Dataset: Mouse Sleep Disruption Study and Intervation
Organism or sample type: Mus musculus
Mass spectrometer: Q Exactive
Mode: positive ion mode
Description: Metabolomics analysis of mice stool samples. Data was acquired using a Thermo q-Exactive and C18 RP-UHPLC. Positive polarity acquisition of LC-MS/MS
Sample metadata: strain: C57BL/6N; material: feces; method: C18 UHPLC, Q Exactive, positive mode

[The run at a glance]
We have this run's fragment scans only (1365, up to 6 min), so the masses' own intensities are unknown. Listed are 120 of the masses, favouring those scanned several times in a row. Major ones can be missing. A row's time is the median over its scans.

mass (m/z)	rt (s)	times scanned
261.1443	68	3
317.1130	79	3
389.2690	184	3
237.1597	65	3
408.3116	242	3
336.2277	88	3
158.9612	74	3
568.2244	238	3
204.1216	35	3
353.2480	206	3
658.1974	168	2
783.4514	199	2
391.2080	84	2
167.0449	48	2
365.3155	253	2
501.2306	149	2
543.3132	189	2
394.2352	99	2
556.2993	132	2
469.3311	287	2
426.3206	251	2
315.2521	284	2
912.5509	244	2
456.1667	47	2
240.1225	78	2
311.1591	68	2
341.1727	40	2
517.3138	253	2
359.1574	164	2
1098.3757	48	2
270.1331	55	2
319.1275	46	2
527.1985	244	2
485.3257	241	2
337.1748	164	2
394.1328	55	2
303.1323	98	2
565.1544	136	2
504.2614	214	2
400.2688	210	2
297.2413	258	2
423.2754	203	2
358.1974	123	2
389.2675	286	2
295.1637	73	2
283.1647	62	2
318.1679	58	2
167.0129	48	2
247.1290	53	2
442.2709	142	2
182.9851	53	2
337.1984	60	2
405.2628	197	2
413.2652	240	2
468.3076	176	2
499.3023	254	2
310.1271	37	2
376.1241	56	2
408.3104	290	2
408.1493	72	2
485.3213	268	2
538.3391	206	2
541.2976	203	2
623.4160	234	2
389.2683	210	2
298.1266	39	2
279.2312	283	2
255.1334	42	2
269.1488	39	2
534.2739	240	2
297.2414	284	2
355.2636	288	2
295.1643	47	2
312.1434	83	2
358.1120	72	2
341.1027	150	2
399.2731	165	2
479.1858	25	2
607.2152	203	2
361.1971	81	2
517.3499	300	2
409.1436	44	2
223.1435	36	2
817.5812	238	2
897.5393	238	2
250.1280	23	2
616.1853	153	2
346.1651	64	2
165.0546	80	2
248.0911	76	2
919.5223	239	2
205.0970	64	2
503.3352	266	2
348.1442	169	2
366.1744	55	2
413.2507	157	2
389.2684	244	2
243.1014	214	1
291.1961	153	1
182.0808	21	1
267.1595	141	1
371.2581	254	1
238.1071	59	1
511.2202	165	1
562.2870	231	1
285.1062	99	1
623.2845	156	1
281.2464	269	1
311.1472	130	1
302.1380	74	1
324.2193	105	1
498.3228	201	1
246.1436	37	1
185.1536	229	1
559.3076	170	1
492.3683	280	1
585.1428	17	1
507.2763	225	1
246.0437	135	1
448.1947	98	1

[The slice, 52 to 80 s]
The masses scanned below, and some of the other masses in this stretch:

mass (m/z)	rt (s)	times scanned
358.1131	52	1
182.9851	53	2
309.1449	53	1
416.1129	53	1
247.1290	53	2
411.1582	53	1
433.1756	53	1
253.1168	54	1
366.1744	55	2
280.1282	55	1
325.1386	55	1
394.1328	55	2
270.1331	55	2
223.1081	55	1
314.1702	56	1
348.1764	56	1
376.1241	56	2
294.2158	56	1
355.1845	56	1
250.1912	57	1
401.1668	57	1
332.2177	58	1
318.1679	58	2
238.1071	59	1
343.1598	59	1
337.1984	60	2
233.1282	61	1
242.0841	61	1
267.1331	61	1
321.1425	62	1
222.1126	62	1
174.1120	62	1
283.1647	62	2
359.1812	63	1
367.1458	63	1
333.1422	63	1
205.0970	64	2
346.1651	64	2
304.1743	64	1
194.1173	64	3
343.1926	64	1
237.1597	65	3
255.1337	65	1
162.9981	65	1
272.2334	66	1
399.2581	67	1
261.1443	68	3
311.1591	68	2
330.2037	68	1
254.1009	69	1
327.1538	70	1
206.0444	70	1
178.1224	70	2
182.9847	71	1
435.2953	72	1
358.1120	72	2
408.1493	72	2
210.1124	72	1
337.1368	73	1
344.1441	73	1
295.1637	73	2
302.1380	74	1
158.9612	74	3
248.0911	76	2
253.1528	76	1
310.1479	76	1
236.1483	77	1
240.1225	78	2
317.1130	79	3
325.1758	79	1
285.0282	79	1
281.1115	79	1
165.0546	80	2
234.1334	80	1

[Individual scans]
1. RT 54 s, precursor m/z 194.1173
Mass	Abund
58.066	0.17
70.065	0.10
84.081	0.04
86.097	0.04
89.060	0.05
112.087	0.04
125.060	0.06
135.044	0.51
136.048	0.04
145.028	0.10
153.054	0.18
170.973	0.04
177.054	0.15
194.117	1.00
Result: Ion C11H16NO2+, likely [M+H]+ of C11H15NO2; structure open.
Peak assignments:
- 194.117: C11H16NO2+ (precursor)
- 135.044: C8H7O2+ (loss of C3H9N)
- 125.060: C7H9O2+ (loss of C4H7N)
- 86.097: C5H12N+ (loss of C6H4O2)
- 84.081: C5H10N+ (loss of C6H6O2)
- 70.065: C4H8N+ (loss of C7H8O2)
- 58.066: C3H8N+ (loss of C8H8O2)

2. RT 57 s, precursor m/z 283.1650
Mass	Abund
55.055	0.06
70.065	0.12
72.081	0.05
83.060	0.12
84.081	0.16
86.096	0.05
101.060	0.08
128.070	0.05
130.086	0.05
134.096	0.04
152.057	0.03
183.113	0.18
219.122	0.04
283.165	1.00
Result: Ion formula probably C14H23N2O4+. This scan alone may not settle the call.
Peak assignments:
- 283.165: C14H23N2O4+ (precursor)
- 183.113: C9H15N2O2+ (loss of C5H8O2)
- 152.057: C7H8N2O2+•
- 134.096: C9H12N+ (loss of C5H11NO4)
- 130.086: C6H12NO2+ (loss of C8H11NO2)
- 128.070: C6H10NO2+ (loss of C8H13NO2)
- 101.060: C5H9O2+ (loss of C9H14N2O2)
- 86.096: C5H12N+ (loss of C9H11NO4)
- 84.081: C5H10N+ (loss of C9H13NO4)
- 83.060: C4H7N2+
- 72.081: C4H10N+
- 70.065: C4H8N+
- 55.055: C4H7+

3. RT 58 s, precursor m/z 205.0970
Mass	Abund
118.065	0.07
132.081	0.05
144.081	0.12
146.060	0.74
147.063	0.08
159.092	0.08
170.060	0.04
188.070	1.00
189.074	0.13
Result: C11H12N2O2, seen as [M+H]+. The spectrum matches Tryptophan, NC(Cc1c[nH]c2ccccc12)C(=O)O (MSI level 2). Could also be O=C(O)CNCc1c[nH]c2ccccc12.
Peak assignments:
- 188.070: C11H10NO2+ (loss of NH3)
- 170.060: C11H8NO+ (loss of H2O + NH3)
- 159.092: C10H11N2+ (loss of CH2O2)
- 146.060: C9H8NO+ (loss of C2H5NO)
- 144.081: C10H10N+ (loss of CH3NO2)
- 132.081: C9H10N+ (loss of C2H3NO2)
- 118.065: C8H8N+ (loss of C3H5NO2)

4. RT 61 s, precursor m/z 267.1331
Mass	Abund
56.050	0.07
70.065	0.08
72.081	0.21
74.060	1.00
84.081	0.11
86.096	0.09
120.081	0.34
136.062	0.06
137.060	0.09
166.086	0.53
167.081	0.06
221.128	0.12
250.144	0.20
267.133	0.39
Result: Neutral formula C13H18N2O4 ([M+H]+); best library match H-Thr-Phe-OH, SMILES CC(O)C(N)C(=O)NC(Cc1ccccc1)C(=O)O. (Organic acids and derivatives / Carboxylic acids and derivatives).
Peak assignments:
- 267.133: C13H19N2O4+ (precursor)
- 221.128: C12H17N2O2+ (loss of CH2O2)
- 166.086: C9H12NO2+ (*NC(Cc1ccccc1)C(=O)O)
- 137.060: C8H9O2+ (loss of C5H10N2O2)
- 120.081: C8H10N+ phenylalanine immonium
- 86.096: C5H12N+ (loss of C8H7NO4)
- 84.081: C5H10N+ (loss of C8H9NO4)
- 74.060: C3H8NO+ (loss of C10H11NO3)
- 72.081: C4H10N+ (loss of C9H9NO4)
- 70.065: C4H8N+ (loss of C9H11NO4)
- 56.050: C3H6N+

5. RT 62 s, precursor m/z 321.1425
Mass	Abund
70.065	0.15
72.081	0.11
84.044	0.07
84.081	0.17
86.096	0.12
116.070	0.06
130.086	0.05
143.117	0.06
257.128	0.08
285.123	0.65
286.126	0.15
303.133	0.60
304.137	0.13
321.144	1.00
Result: [M+H]+ of C16H20N2O5; a weak lead is Cc1ncc(CO)c(Cc2nc(C)c(O)c(CO)c2CO)c1O or something close to it.
Peak assignments:
- 321.144: C16H21N2O5+ (precursor)
- 303.133: C16H19N2O4+ (loss of H2O)
- 285.123: C16H17N2O3+ (loss of 2 H2O)
- 257.128: C15H17N2O2+ (loss of CH2O2 + H2O)
- 143.117: C7H15N2O+ (loss of C9H6O4)
- 130.086: C6H12NO2+ (loss of C10H9NO3)
- 116.070: C5H10NO2+
- 86.096: C5H12N+
- 84.081: C5H10N+
- 84.044: C4H6NO+
- 72.081: C4H10N+
- 70.065: C4H8N+
Possible structures for C16H20N2O5 [M+H]+ (probability):
- 0.33 Cc1ncc(CO)c(Cc2nc(C)c(O)c(CO)c2CO)c1O
- 0.13 CC1=C(O)C(=CO)C(CO)=CN1Cc1cnc(C)c(O)c1CO
- 0.08 Cc1ncc(CO)c(CO)c1Oc1c(C)ncc(CO)c1CO
- 0.04 Cc1ncc(Cc2nc(C)c(O)c(CO)c2CO)c(CO)c1O
- 0.03 Cc1ncc(COCc2c(CO)cnc(C)c2O)c(CO)c1O
- 0.39 something else

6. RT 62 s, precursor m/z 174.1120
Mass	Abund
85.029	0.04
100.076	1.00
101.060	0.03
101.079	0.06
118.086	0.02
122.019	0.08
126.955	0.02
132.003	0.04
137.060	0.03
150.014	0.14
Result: Ion C8H16NO3+, likely [M+H]+ of C8H15NO3; structure open.
Peak assignments:
- 100.076: C5H10NO+ (loss of C3H6O2)
- 85.029: C4H5O2+ (loss of C4H11NO)

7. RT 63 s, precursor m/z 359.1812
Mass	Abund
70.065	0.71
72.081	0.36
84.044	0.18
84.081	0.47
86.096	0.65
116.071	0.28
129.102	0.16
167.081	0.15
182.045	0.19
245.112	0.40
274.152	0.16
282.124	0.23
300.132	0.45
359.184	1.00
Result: By mass alone: 116.071 C5H10NO2+, 86.096 C5H12N+, 84.081 C5H10N+, 84.044 C4H6NO+, 72.081 C4H10N+, 70.065 C4H8N+. Commonly read as 86.096 (leucine or isoleucine immonium), 84.081 (lysine or pipecolate immonium), 84.044 (glutamate or glutamine fragment), though other structures fit. Tentative formulas, best first: C16H27N2O7+, score 0.32. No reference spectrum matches.

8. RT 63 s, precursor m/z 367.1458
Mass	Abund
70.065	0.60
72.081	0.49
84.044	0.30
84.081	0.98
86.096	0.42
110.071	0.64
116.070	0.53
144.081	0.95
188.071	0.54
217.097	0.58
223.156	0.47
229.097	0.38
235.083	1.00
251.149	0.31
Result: By mass alone: 144.081 C10H10N+, 116.070 C5H10NO2+, 86.096 C5H12N+, 84.081 C5H10N+, 84.044 C4H6NO+, 72.081 C4H10N+, 70.065 C4H8N+. Commonly read as 86.096 (leucine or isoleucine immonium), 84.081 (lysine or pipecolate immonium), 84.044 (glutamate or glutamine fragment), though other structures fit. No formula scored well. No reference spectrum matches.

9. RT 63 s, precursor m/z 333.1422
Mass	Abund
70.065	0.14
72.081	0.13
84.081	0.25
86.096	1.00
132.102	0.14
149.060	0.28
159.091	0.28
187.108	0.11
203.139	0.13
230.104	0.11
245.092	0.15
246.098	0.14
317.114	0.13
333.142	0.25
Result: Ion C15H22N2NaO5+, likely [M+Na]+ of C15H22N2O5; structure open. Likely class: Carboxylic acids and derivatives. Another ion of the same compound would help confirm this.
Peak assignments:
- 333.142: C15H22N2NaO5+ (precursor)
- 245.092: C13H13N2O3+
- 230.104: C13H14N2O2+•
- 203.139: C9H19N2O3+ (loss of C6H3NaO2)
- 159.091: C10H11N2+ (loss of C5H11NaO5)
- 149.060: C9H9O2+ (loss of C6H13N2NaO3)
- 132.102: C6H14NO2+
- 86.096: C5H12N+
- 84.081: C5H10N+
- 72.081: C4H10N+
- 70.065: C4H8N+

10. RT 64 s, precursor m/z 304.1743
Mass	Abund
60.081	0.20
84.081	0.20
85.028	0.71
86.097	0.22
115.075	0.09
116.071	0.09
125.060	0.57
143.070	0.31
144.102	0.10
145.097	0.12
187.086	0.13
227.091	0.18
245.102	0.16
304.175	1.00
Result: Lipid: CAR 7:1;O2 (C14H25NO6, [M+H]+).
Peak assignments:
- 304.175: C14H26NO6+ (precursor)
- 245.102: C11H17O6+ (loss of C3H9N)
- 227.091: C11H15O5+
- 144.102: C7H14NO2+ (loss of C7H12O4)
- 143.070: C7H11O3+ (loss of C7H15NO3)
- 125.060: C7H9O2+ (loss of C7H17NO4)
- 116.071: C5H10NO2+ (loss of C9H16O4)
- 115.075: C6H11O2+ (loss of C8H15NO4)
- 86.097: C5H12N+
- 85.028: C4H5O2+
- 84.081: C5H10N+
- 60.081: C3H10N+

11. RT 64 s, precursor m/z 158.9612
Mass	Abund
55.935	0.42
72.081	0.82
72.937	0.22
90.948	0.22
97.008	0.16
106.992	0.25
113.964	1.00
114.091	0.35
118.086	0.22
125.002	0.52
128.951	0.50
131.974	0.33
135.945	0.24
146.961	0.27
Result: Reads as inorganic or metal-containing ion.

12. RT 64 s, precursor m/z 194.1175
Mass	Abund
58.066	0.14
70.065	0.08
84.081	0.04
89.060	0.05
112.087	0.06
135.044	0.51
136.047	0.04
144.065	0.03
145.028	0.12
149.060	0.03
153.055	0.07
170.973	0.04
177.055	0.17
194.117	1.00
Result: Ion formula probably C11H16NO2+.
Peak assignments:
- 194.117: C11H16NO2+ (precursor)
- 149.060: C9H9O2+ (loss of C2H7N)
- 135.044: C8H7O2+ (loss of C3H9N)
- 84.081: C5H10N+ (loss of C6H6O2)
- 70.065: C4H8N+ (loss of C7H8O2)
- 58.066: C3H8N+ (loss of C8H8O2)
Possible structures for C11H16NO2 [M]+ (probability):
- 0.16 (4-carboxyphenyl)methyl-trimethylazanium, C[N+](C)(C)Cc1ccc(C(=O)O)cc1
- 0.84 something else

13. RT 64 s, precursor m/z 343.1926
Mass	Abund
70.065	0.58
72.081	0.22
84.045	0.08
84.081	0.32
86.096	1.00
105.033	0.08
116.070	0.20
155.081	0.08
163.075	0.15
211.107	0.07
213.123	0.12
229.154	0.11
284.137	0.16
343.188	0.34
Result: By mass alone: 116.070 C5H10NO2+, 86.096 C5H12N+, 84.081 C5H10N+, 84.045 C4H6NO+, 72.081 C4H10N+, 70.065 C4H8N+. Commonly read as 86.096 (leucine or isoleucine immonium), 84.081 (lysine or pipecolate immonium), 70.065 (proline immonium), though other structures fit. No formula scored well. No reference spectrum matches.

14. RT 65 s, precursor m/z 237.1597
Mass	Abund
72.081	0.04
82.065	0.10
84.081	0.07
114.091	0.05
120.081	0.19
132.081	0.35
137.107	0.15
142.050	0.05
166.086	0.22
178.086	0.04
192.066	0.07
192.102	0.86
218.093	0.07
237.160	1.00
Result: The ion is C13H21N2O2+. This scan alone may not settle the call.
Peak assignments:
- 237.160: C13H21N2O2+ (precursor)
- 192.102: C11H14NO2+ (loss of C2H7N)
- 178.086: C10H12NO2+ (loss of C3H9N)
- 166.086: C9H12NO2+ (loss of C4H9N)
- 137.107: C8H13N2+ (loss of C5H8O2)
- 132.081: C9H10N+ (loss of C4H11NO2)
- 120.081: C8H10N+ (loss of C5H11NO2)
- 114.091: C6H12NO+ (loss of C7H9NO)
- 84.081: C5H10N+ (loss of C8H11NO2)
- 82.065: C5H8N+ (loss of C8H13NO2)
- 72.081: C4H10N+ (loss of C9H11NO2)
Possible structures for C13H20N2O2 [M+H]+ (probability):
- 0.13 N-(4-aminobutyl)-3-(2-hydroxyphenyl)propanamide, NCCCCNC(=O)CCc1ccccc1O
- 0.04 N-(4-aminobutyl)-3-(4-hydroxyphenyl)propanimidic acid, NCCCCNC(=O)CCc1ccc(O)cc1
- 0.03 NCCCCNC(=O)C(O)Cc1ccccc1 (in silico)
- 0.80 something else

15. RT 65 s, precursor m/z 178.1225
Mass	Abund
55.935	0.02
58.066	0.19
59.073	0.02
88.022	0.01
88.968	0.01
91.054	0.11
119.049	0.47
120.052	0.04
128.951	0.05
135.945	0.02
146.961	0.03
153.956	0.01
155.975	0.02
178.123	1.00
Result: [M]+ of C11H16NO; a weak lead is trimethyl(phenacyl)azanium, C[N+](C)(C)CC(=O)c1ccccc1 or something close to it.
Peak assignments:
- 178.123: C11H16NO+ (precursor)
- 119.049: C8H7O+ (loss of C3H9N)
- 91.054: C7H7+ (loss of C4H9NO)
- 58.066: C3H8N+ (loss of C8H8O)
Possible structures for C11H16NO [M]+ (probability):
- 0.44 trimethyl(phenacyl)azanium, C[N+](C)(C)CC(=O)c1ccccc1
- 0.56 something else

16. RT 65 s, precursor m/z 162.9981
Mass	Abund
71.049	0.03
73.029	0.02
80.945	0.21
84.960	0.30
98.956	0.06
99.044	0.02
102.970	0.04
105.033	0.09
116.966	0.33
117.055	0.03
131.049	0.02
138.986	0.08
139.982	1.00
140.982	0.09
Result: Reads as inorganic or metal-containing ion. This scan alone may not settle the call.

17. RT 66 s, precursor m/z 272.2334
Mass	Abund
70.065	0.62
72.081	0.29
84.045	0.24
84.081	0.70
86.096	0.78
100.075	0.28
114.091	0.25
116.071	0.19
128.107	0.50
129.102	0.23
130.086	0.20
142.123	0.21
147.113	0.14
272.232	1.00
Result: The ion is C14H30N3O2+.
Peak assignments:
- 272.232: C14H30N3O2+ (precursor)
- 147.113: C6H15N2O2+ (loss of C8H15N)
- 142.123: C8H16NO+ (loss of C6H14N2O)
- 130.086: C6H12NO2+ (loss of C8H18N2)
- 129.102: C6H13N2O+ (loss of C8H17NO)
- 128.107: C7H14NO+ (loss of C7H16N2O)
- 116.071: C5H10NO2+ (loss of C9H20N2)
- 114.091: C6H12NO+ (loss of C8H18N2O)
- 100.075: C5H10NO+ (loss of C9H20N2O)
- 86.096: C5H12N+ (loss of C9H18N2O2)
- 84.081: C5H10N+ (loss of C9H20N2O2)
- 84.045: C4H6NO+ (loss of C10H24N2O)
- 72.081: C4H10N+
- 70.065: C4H8N+

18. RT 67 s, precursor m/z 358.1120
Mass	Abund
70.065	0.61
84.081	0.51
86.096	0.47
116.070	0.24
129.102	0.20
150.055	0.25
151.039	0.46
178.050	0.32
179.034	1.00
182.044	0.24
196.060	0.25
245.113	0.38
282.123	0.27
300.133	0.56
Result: The ion is C15H20NO9+.
Peak assignments:
- 196.060: C9H10NO4+ (loss of C6H10O5)
- 182.044: C8H8NO4+ (loss of C7H12O5)
- 179.034: C9H7O4+ (loss of C6H13NO5)
- 178.050: C9H8NO3+ (loss of C6H12O6)
- 151.039: C8H7O3+
- 150.055: C8H8NO2+
- 116.070: C5H10NO2+
- 86.096: C5H12N+
- 84.081: C5H10N+
- 70.065: C4H8N+

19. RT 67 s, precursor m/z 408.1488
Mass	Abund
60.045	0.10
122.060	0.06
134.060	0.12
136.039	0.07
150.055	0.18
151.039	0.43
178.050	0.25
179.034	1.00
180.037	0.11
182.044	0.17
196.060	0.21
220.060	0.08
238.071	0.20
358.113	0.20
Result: Ion C16H26NO11+, likely [M+H]+ of C16H25NO11; structure open. Likely class: Organooxygen compounds.
Peak assignments:
- 358.113: C15H20NO9+
- 220.060: C11H10NO4+
- 196.060: C9H10NO4+
- 182.044: C8H8NO4+
- 179.034: C9H7O4+
- 178.050: C9H8NO3+
- 151.039: C8H7O3+
- 150.055: C8H8NO2+
- 136.039: C7H6NO2+
- 134.060: C8H8NO+
- 122.060: C7H8NO+
- 60.045: C2H6NO+
Possible structures for C16H25NO11 [M+H]+ (probability):
- 0.08 COC1(C(=O)O)CC(O)C(NC(C)=O)C(C(OC(C)=O)C(O)COC(C)=O)O1 (in silico)
- 0.04 COC1(C(=O)O)CC(OC(C)=O)C(NC(C)=O)C(C(O)C(O)COC(C)=O)O1
- 0.88 something else

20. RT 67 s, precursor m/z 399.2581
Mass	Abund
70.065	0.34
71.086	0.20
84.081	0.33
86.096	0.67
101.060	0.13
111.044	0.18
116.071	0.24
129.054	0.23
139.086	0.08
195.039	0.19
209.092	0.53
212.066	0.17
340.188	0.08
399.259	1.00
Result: By mass alone: 116.071 C5H10NO2+, 86.096 C5H12N+, 84.081 C5H10N+, 71.086 C5H11+, 70.065 C4H8N+. Commonly read as 86.096 (leucine or isoleucine immonium), 84.081 (lysine or pipecolate immonium), 70.065 (proline immonium), though other structures fit. No formula scored well. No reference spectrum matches.

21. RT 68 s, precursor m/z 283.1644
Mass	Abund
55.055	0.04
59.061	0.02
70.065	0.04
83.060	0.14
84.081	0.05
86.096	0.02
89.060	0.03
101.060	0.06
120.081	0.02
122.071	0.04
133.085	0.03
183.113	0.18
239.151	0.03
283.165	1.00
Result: Ion formula probably C14H23N2O4+. Another ion of the same compound would help confirm this.
Peak assignments:
- 283.165: C14H23N2O4+ (precursor)
- 239.151: C13H21NO3+•
- 183.113: C9H15N2O2+ (loss of C5H8O2)
- 120.081: C8H10N+ (loss of C6H13NO4)
- 101.060: C5H9O2+ (loss of C9H14N2O2)
- 86.096: C5H12N+ (loss of C9H11NO4)
- 84.081: C5H10N+ (loss of C9H13NO4)
- 83.060: C4H7N2+
- 70.065: C4H8N+
- 59.061: C2H7N2+
- 55.055: C4H7+

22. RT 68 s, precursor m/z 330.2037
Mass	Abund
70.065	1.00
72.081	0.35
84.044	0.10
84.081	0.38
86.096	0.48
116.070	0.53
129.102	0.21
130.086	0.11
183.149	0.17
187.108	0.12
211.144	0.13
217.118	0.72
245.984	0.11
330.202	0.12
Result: [M+H]+ of C15H27N3O5; a weak lead is Ile-Pro-Thr, CCC(C)C(N)C(=O)N1CCCC1C(=O)NC(C(=O)O)C(C)O or something close to it. Likely class: Carboxylic acids and derivatives.
Peak assignments:
- 330.202: C15H28N3O5+ (precursor)
- 217.118: C9H17N2O4+ (loss of C6H11NO)
- 211.144: C11H19N2O2+ (loss of C4H9NO3)
- 187.108: C8H15N2O3+ (loss of C7H13NO2)
- 183.149: C10H19N2O+ (loss of C5H9NO4)
- 130.086: C6H12NO2+
- 129.102: C6H13N2O+
- 116.070: C5H10NO2+
- 86.096: C5H12N+
- 84.081: C5H10N+
- 84.044: C4H6NO+
- 72.081: C4H10N+
- 70.065: C4H8N+

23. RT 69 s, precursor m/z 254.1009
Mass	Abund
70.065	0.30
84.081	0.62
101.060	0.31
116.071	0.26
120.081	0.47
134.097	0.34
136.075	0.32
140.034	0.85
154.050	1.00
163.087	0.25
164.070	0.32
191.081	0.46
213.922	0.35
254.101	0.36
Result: Ion formula probably C12H16NO5+.
Peak assignments:
- 254.101: C12H16NO5+ (precursor)
- 164.070: C9H10NO2+ (loss of C3H6O3)
- 154.050: C7H8NO3+ (loss of C5H8O2)
- 140.034: C6H6NO3+ (loss of C6H10O2)
- 136.075: C8H10NO+ (loss of C4H6O4)
- 134.097: C9H12N+ (loss of C3H4O5)
- 120.081: C8H10N+ (loss of C4H6O5)
- 116.071: C5H10NO2+ (loss of C7H6O3)
- 101.060: C5H9O2+ (loss of C7H7NO3)
- 84.081: C5H10N+ (loss of C7H6O5)
- 70.065: C4H8N+ (loss of C8H8O5)

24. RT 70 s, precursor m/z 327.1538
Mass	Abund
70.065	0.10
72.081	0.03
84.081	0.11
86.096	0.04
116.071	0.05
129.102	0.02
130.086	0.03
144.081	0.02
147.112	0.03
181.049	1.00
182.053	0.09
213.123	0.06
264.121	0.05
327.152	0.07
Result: Ion C15H23N2O6+, likely [M+H]+ of C15H22N2O6; structure open.
Peak assignments:
- 327.152: C15H23N2O6+ (precursor)
- 264.121: C14H18NO4+ (loss of CH5NO2)
- 213.123: C10H17N2O3+ (loss of C5H6O3)
- 181.049: C9H9O4+ (loss of C6H14N2O2)
- 116.071: C5H10NO2+
- 86.096: C5H12N+
- 84.081: C5H10N+
- 70.065: C4H8N+

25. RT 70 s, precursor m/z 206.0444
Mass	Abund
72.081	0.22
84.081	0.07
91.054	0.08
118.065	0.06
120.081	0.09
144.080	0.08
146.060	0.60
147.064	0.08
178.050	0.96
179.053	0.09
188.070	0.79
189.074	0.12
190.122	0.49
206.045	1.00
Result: Ion C10H8NO4+, likely [M+H]+ of C10H7NO4; structure open.

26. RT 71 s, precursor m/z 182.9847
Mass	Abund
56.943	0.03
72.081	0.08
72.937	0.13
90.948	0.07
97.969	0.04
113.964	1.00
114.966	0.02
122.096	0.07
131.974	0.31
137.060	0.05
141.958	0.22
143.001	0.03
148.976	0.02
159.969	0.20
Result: Reads as inorganic or metal-containing ion.

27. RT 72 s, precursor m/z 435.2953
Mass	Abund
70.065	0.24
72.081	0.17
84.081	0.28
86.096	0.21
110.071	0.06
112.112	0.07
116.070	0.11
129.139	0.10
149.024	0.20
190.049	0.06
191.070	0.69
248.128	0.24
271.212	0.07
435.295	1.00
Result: Ion formula probably C23H39N4O4+. This scan alone may not settle the call.
Peak assignments:
- 435.295: C23H39N4O4+ (precursor)
- 271.212: C13H27N4O2+ (loss of C10H12O2)
- 248.128: C14H18NO3+ (loss of C9H21N3O)
- 191.070: C11H11O3+
- 190.049: C10H8NO3+
- 149.024: C8H5O3+
- 129.139: C7H17N2+
- 116.070: C5H10NO2+
- 112.112: C7H14N+
- 110.071: C5H8N3+
- 86.096: C5H12N+
- 84.081: C5H10N+
- 72.081: C4H10N+
- 70.065: C4H8N+

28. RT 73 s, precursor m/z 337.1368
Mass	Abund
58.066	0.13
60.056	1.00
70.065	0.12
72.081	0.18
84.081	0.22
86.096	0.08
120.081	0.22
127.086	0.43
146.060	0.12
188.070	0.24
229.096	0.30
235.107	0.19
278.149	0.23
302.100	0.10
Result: Precursor loses H2O + NH3 to 302.100. By mass alone: 120.081 C8H10N+, 86.096 C5H12N+, 84.081 C5H10N+, 72.081 C4H10N+, 70.065 C4H8N+, 58.066 C3H8N+. Commonly read as 120.081 (phenylalanine immonium), 84.081 (lysine or pipecolate immonium), though other structures fit. No formula scored well. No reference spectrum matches.

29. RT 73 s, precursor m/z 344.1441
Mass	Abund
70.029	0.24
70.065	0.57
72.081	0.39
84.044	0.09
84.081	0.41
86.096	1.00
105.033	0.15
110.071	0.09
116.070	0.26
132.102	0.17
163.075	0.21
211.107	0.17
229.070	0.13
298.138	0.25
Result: Precursor loses CH2O2 to 298.138. Tentative formulas, best first: C14H22N3O7+, score 0.77. Top candidate: [M+H]+ of C14H21N3O7. Assuming C14H22N3O7+: fragment formulas: 298.138 C13H20N3O5+, 229.070 C10H13O6+, 211.107 C10H15N2O3+, 163.075 C10H11O2+, 132.102 C6H14NO2+, 116.070 C5H10NO2+, 110.071 C5H8N3+, 105.033 C7H5O+, 86.096 C5H12N+, 84.081 C5H10N+, 84.044 C4H6NO+, 72.081 C4H10N+, 70.065 C4H8N+, 70.029 C3H4NO+. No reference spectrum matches.

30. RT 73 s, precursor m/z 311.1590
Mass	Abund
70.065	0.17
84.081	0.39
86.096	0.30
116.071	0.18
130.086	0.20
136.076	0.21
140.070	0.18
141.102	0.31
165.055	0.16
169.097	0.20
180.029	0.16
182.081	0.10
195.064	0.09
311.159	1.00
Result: Elutes with scan 9, and the two masses fit one molecule, C15H22N2O5, as [M+Na]+ there and [M+H]+ here. That would make the ion C15H23N2O5+.
Peak assignments:
- 311.159: C15H23N2O5+ (precursor)
- 195.064: C10H11O4+ (loss of C5H12N2O)
- 182.081: C9H12NO3+ (loss of C6H11NO2)
- 180.029: C8H6NO4+ (loss of C7H17NO)
- 169.097: C8H13N2O2+ (loss of C7H10O3)
- 165.055: C9H9O3+ (loss of C6H14N2O2)
- 141.102: C7H13N2O+ (loss of C8H10O4)
- 140.070: C7H10NO2+ (loss of C8H13NO3)
- 136.076: C8H10NO+ (loss of C7H13NO4)
- 130.086: C6H12NO2+ (loss of C9H11NO3)
- 116.071: C5H10NO2+ (loss of C10H13NO3)
- 86.096: C5H12N+
- 84.081: C5H10N+
- 70.065: C4H8N+
Possible structures for C15H22N2O5 [M+H]+ (probability):
- 0.25 NCCCCC(NC(Cc1ccc(O)cc1)C(=O)O)C(=O)O
- 0.75 something else

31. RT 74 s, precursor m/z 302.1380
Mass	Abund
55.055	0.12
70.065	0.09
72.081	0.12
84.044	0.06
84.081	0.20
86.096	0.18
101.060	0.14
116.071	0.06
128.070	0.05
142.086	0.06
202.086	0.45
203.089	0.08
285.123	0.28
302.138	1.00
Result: Ion formula probably C17H20NO4+. The call may need more than this one scan.
Peak assignments:
- 302.138: C17H20NO4+ (precursor)
- 202.086: C12H12NO2+ (loss of C5H8O2)
- 142.086: C7H12NO2+ (loss of C10H8O2)
- 128.070: C6H10NO2+ (loss of C11H10O2)
- 116.071: C5H10NO2+ (loss of C12H10O2)
- 101.060: C5H9O2+
- 86.096: C5H12N+
- 84.081: C5H10N+
- 84.044: C4H6NO+
- 72.081: C4H10N+
- 70.065: C4H8N+
- 55.055: C4H7+

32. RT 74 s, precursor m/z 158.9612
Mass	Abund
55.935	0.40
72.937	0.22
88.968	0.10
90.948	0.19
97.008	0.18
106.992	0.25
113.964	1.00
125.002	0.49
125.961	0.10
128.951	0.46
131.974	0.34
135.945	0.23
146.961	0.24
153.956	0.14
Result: Reads as inorganic or metal-containing ion.

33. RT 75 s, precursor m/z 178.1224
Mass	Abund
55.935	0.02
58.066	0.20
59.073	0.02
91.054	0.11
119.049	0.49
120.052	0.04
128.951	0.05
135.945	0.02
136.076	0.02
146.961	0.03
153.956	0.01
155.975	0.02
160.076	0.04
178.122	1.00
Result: [M]+ of C11H16NO, probably trimethyl(phenacyl)azanium, C[N+](C)(C)CC(=O)c1ccccc1.
Peak assignments:
- 178.122: C11H16NO+ (precursor)
- 136.076: C8H10NO+ (loss of C3H6)
- 119.049: C8H7O+ (*CC(=O)c1ccccc1)
- 91.054: C7H7+ (loss of C4H9NO)
- 58.066: C3H8N+ dimethyliminium
Possible structures for C11H16NO [M]+ (probability):
- 0.75 trimethyl(phenacyl)azanium, C[N+](C)(C)CC(=O)c1ccccc1
- 0.25 something else

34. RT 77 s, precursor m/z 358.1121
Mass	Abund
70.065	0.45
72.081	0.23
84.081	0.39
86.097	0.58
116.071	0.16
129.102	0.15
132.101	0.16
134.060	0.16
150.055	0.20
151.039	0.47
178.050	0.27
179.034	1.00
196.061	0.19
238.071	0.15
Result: The ion is C15H20NO9+. Likely class: Carboxylic acids and derivatives.
Peak assignments:
- 238.071: C11H12NO5+ (loss of C4H8O4)
- 196.061: C9H10NO4+ (loss of C6H10O5)
- 179.034: C9H7O4+ (loss of C6H13NO5)
- 178.050: C9H8NO3+ (loss of C6H12O6)
- 151.039: C8H7O3+
- 150.055: C8H8NO2+
- 134.060: C8H8NO+
- 132.101: C6H14NO2+
- 116.071: C5H10NO2+
- 86.097: C5H12N+
- 84.081: C5H10N+
- 72.081: C4H10N+
- 70.065: C4H8N+

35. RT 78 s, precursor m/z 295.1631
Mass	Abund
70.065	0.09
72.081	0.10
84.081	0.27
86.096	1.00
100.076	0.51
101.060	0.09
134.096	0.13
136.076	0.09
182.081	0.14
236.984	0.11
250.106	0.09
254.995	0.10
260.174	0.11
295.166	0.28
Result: Ion C15H23N2O4+, likely [M+H]+ of C15H22N2O4; structure open. Likely class: Carboxylic acids and derivatives.
Peak assignments:
- 295.166: C15H23N2O4+ (precursor)
- 250.106: C13H16NO4+ (loss of C2H7N)
- 182.081: C9H12NO3+ (loss of C6H11NO)
- 136.076: C8H10NO+ (loss of C7H13NO3)
- 134.096: C9H12N+ (loss of C6H11NO4)
- 101.060: C5H9O2+ (loss of C10H14N2O2)
- 100.076: C5H10NO+ (loss of C10H13NO3)
- 86.096: C5H12N+
- 84.081: C5H10N+
- 72.081: C4H10N+
- 70.065: C4H8N+
Possible structures for C15H22N2O4 [M+H]+ (probability):
- 0.06 2-(6-aminohexanoylamino)-3-(4-hydroxyphenyl)propanoic acid, NCCCCCC(=O)NC(Cc1ccc(O)cc1)C(=O)O
- 0.04 H-Leu-Tyr-OH, CC(C)CC(N)C(=O)NC(Cc1ccc(O)cc1)C(=O)O
- 0.90 something else

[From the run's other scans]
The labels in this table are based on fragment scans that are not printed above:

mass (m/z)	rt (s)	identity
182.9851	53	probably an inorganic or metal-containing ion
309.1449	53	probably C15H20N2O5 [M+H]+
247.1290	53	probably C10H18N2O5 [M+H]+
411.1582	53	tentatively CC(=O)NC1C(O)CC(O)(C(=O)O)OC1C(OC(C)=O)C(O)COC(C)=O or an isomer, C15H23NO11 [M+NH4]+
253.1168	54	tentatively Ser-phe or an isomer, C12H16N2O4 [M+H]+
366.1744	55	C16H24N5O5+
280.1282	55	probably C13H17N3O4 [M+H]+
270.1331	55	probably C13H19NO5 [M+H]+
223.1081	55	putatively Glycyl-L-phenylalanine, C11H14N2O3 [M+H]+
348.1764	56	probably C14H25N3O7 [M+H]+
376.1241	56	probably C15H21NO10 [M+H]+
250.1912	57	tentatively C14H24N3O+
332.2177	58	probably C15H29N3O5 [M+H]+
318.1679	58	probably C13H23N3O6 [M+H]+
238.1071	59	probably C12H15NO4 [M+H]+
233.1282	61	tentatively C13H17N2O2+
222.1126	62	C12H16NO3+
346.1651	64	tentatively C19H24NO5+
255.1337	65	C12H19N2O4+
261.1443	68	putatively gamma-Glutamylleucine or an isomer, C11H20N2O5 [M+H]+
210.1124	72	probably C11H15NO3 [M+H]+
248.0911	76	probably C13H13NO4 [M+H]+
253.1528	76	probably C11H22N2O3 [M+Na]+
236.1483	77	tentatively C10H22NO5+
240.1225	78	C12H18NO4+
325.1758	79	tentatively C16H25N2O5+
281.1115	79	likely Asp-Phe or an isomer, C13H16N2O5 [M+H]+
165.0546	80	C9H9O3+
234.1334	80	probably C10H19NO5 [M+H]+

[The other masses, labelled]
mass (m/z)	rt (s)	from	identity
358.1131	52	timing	probably [M+H-2H2O]+ of the molecule that gives 411.1582 (C15H23NO11)
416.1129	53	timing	probably [M+Na]+ of the molecule that gives 411.1582 (C15H23NO11)
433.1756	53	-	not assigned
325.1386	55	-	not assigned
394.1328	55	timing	probably [M+H]+ of the molecule that gives 411.1582 (C15H23NO11)
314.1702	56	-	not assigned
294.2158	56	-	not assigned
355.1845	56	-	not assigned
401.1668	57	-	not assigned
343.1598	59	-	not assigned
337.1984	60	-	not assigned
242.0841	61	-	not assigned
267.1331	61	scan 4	putatively H-Thr-Phe-OH, C13H18N2O4 [M+H]+
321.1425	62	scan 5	tentatively Cc1ncc(CO)c(Cc2nc(C)c(O)c(CO)c2CO)c1O or an isomer, C16H20N2O5 [M+H]+
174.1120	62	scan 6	probably C8H15NO3 [M+H]+
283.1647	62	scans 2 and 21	tentatively C14H23N2O4+
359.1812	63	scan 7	not assigned
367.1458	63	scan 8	not assigned
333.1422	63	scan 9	probably C15H22N2O5 [M+Na]+
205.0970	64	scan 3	putatively Tryptophan or an isomer, C11H12N2O2 [M+H]+
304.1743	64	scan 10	CAR 7:1;O2, C14H25NO6 [M+H]+
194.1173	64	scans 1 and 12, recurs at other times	probably C11H15NO2 [M+H]+ (perhaps background, or a peak's tail)
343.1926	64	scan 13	not assigned
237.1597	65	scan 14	probably C13H21N2O2+
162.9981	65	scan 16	probably an inorganic or metal-containing ion
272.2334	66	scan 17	C14H30N3O2+
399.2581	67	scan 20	not assigned
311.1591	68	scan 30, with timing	probably [M+H]+ of the molecule that gives 333.1422 (C15H22N2O5)
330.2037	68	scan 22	tentatively Ile-Pro-Thr or an isomer, C15H27N3O5 [M+H]+
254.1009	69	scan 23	tentatively C12H16NO5+
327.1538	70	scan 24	probably C15H22N2O6 [M+H]+
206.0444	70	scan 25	probably C10H7NO4 [M+H]+
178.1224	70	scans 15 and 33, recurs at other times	likely trimethyl(phenacyl)azanium, C11H16NO [M]+ (perhaps background, or a peak's tail)
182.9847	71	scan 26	probably an inorganic or metal-containing ion
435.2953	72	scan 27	tentatively C23H39N4O4+
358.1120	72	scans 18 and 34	C15H20NO9+
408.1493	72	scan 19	probably C16H25NO11 [M+H]+
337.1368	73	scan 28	not assigned
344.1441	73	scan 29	not assigned
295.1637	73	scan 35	probably C15H22N2O4 [M+H]+
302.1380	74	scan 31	tentatively C17H20NO4+
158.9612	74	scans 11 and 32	probably an inorganic or metal-containing ion
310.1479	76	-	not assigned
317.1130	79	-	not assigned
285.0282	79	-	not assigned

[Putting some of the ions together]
- At 53 s, 4 masses probably come from one molecule, tentatively CC(=O)NC1C(O)CC(O)(C(=O)O)OC1C(OC(C)=O)C(O)COC(C)=O or an isomer (C15H23NO11): 411.1582 [M+NH4]+, 394.1328 [M+H]+, 416.1129 [M+Na]+ and 358.1131 [M+H-2H2O]+.
- At 63 s, 2 masses probably come from one molecule, C15H22N2O5: 333.1422 [M+Na]+ and 311.1591 [M+H]+.